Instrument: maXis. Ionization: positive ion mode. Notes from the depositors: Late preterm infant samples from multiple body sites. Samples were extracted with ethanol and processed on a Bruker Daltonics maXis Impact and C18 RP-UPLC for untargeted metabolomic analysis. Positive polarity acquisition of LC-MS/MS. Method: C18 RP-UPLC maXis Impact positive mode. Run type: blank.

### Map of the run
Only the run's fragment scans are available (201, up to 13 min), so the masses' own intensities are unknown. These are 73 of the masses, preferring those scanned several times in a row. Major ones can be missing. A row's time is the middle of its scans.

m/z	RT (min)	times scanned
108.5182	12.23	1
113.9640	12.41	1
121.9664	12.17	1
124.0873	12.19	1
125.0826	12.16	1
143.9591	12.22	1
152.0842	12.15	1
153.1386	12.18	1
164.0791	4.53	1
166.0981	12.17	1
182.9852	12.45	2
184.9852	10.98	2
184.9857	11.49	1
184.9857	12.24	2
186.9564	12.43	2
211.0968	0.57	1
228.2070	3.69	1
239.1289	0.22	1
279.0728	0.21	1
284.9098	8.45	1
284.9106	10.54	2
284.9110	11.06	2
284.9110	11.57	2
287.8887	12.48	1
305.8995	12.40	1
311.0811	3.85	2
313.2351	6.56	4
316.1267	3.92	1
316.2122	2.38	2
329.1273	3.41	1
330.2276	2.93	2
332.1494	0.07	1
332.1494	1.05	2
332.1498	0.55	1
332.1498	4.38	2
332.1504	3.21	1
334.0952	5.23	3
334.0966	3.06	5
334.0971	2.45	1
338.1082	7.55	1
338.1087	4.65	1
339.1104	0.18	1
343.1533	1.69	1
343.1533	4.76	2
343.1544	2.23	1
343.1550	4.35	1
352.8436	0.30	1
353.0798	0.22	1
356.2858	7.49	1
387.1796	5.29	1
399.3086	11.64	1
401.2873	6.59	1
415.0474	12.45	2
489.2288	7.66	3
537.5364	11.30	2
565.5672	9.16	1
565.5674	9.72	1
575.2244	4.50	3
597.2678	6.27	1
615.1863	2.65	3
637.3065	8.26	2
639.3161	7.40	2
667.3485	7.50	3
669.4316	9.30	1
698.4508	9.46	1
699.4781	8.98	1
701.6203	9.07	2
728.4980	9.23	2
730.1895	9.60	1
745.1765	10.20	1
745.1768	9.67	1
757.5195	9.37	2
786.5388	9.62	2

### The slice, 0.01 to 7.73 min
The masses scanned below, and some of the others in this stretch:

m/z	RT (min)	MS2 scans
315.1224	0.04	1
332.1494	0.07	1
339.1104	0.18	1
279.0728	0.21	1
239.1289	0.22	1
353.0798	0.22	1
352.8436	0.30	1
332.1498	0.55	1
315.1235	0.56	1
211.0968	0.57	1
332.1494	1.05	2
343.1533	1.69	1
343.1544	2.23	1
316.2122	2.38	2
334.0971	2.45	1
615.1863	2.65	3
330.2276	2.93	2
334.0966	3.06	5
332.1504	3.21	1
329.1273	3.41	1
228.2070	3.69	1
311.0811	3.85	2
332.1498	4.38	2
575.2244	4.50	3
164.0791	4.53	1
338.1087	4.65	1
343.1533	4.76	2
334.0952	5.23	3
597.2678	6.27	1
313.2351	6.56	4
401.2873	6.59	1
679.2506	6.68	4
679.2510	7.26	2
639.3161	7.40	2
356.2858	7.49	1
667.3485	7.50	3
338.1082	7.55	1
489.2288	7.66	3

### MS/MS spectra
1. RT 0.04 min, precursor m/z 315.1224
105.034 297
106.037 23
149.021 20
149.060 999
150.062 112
Tentatively Diethylene glycol dibenzoate, O=C(OCCOCCOC(=O)c1ccccc1)c1ccccc1 (C18H18O5, [M+H]+). (p = 0.56).
Peak formulas, by exact mass: 105.034: C7H5O+; 149.060: C9H9O2+
Possible structures for C18H18O5 [M+H]+ (probability): Diethylene glycol dibenzoate, O=C(OCCOCCOC(=O)c1ccccc1)c1ccccc1 (56%); none of these (44%)

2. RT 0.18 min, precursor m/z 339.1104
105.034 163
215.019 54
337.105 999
Tentatively Diethylene glycol dibenzoate, O=C(OCCOCCOC(=O)c1ccccc1)c1ccccc1 (C18H18O5, [M+Na]+). What was isolated is the M+2 isotope of that ion. (p = 0.62)

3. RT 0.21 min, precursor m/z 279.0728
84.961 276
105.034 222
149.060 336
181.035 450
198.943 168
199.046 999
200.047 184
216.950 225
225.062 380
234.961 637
Likely metal adduct ion. (p = 0.55)

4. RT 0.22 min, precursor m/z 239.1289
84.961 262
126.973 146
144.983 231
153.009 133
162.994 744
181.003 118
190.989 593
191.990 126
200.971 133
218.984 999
Best ion formula, uncertain: C13H19O4+. This scan alone may not settle the call. Much of the strong signal is not assigned to this ion.

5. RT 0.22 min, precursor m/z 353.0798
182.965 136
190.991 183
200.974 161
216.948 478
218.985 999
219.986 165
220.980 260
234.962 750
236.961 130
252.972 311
Best ion formula, uncertain: C15H23NaO2PS2+. This scan alone may not settle the call. Much of the strong signal is not assigned to this ion.

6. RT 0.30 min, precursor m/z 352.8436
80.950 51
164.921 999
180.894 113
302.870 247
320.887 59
Likely inorganic or metal-containing ion. (p = 0.80)

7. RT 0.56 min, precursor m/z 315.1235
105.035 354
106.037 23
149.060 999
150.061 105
Tentatively Diethylene glycol dibenzoate, O=C(OCCOCCOC(=O)c1ccccc1)c1ccccc1 (C18H18O5, [M+H]+). (p = 0.56).
Peak formulas, by exact mass: 105.035: C7H5O+; 149.060: C9H9O2+
Possible structures for C18H18O5 [M+H]+ (probability): Diethylene glycol dibenzoate, O=C(OCCOCCOC(=O)c1ccccc1)c1ccccc1 (56%); none of these (44%)

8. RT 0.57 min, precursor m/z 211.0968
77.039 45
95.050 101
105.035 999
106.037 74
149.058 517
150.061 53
Likely 2-(2-Hydroxyethoxy)ethyl benzoate, O=C(OCCOCCO)c1ccccc1 (C11H14O4, [M+H]+). (p = 0.75).
Peak formulas, by exact mass: 77.039: C6H5+ phenyl; 95.050: C6H7O+; 105.035: C7H5O+ benzoyl; 149.058: C9H9O2+ (*CCOC(=O)c1ccccc1)
Possible structures for C11H14O4 [M+H]+ (probability): 2-(2-Hydroxyethoxy)ethyl benzoate, O=C(OCCOCCO)c1ccccc1 (75%); none of these (25%)

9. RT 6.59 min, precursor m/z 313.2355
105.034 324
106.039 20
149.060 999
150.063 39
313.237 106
Ranked ion formulas (unconfirmed): C18H33O4+, score 0.09.

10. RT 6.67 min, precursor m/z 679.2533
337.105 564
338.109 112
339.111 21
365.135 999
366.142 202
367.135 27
Ranked ion formulas (unconfirmed): C40H39O10+, score 0.21.

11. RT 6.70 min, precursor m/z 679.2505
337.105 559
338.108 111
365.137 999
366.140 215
Ranked ion formulas (unconfirmed): C29H43O18+, score 0.08.

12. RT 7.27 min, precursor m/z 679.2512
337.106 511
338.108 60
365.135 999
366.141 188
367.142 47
Ranked ion formulas (unconfirmed): C40H39O10+, score 0.14.

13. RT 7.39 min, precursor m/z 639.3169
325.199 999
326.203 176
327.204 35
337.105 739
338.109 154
Ranked ion formulas (unconfirmed): C36H47O10+, score 0.15.

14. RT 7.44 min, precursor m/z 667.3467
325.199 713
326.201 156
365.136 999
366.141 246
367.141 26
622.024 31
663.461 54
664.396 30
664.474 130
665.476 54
Ranked ion formulas (unconfirmed): C38H51O10+, score 0.13.

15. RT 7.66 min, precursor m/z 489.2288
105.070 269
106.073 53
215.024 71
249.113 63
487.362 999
Best ion formula, uncertain: C30H33O6+. This ion alone may not settle the call. Much of the strong signal is not assigned to this ion.

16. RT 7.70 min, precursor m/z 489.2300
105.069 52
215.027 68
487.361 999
Best ion formula, uncertain: C30H33O6+. This ion alone may not settle the call. Much of the strong signal is not assigned to this ion.

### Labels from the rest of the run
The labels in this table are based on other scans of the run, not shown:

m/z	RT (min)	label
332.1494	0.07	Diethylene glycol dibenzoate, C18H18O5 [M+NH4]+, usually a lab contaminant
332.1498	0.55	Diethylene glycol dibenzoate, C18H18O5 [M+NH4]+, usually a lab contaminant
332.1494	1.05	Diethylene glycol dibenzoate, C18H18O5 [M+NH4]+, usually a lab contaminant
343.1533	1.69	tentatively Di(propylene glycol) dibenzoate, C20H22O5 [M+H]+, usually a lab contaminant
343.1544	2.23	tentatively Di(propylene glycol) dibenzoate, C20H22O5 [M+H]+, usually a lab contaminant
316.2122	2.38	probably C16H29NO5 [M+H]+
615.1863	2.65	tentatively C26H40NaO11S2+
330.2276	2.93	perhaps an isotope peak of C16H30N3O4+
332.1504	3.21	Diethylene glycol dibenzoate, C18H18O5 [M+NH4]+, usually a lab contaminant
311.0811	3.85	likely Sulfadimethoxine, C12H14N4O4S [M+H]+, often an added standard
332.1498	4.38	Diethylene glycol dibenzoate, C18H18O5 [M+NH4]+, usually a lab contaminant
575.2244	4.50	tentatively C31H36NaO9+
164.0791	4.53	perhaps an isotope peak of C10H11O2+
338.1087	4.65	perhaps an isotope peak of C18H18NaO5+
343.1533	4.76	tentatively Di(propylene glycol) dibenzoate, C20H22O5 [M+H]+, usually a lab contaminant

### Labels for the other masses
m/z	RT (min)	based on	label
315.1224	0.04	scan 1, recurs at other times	tentatively Diethylene glycol dibenzoate, C18H18O5 [M+H]+, usually a lab contaminant (perhaps background, or a peak's tail)
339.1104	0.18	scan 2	perhaps an isotope peak of C18H18NaO5+
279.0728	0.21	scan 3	probably a metal adduct ion
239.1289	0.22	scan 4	tentatively C13H19O4+ (the spectrum may be mixed)
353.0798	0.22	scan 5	tentatively C15H23NaO2PS2+ (the spectrum may be mixed)
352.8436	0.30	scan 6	probably an inorganic or metal-containing ion
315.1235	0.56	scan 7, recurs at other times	tentatively Diethylene glycol dibenzoate, C18H18O5 [M+H]+, usually a lab contaminant (perhaps background, or a peak's tail)
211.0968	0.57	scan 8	likely 2-(2-Hydroxyethoxy)ethyl benzoate, C11H14O4 [M+H]+, usually a lab contaminant
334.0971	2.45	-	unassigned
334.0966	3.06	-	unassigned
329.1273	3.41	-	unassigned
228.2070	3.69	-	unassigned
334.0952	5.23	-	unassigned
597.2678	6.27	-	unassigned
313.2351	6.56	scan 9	unassigned
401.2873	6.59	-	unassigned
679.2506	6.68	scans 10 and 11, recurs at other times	unassigned (perhaps background, or a peak's tail)
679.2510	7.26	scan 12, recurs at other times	unassigned (perhaps background, or a peak's tail)
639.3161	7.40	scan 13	unassigned
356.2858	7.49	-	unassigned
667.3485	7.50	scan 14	unassigned
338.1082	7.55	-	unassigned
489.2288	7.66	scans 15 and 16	tentatively C30H33O6+ (the spectrum may be mixed)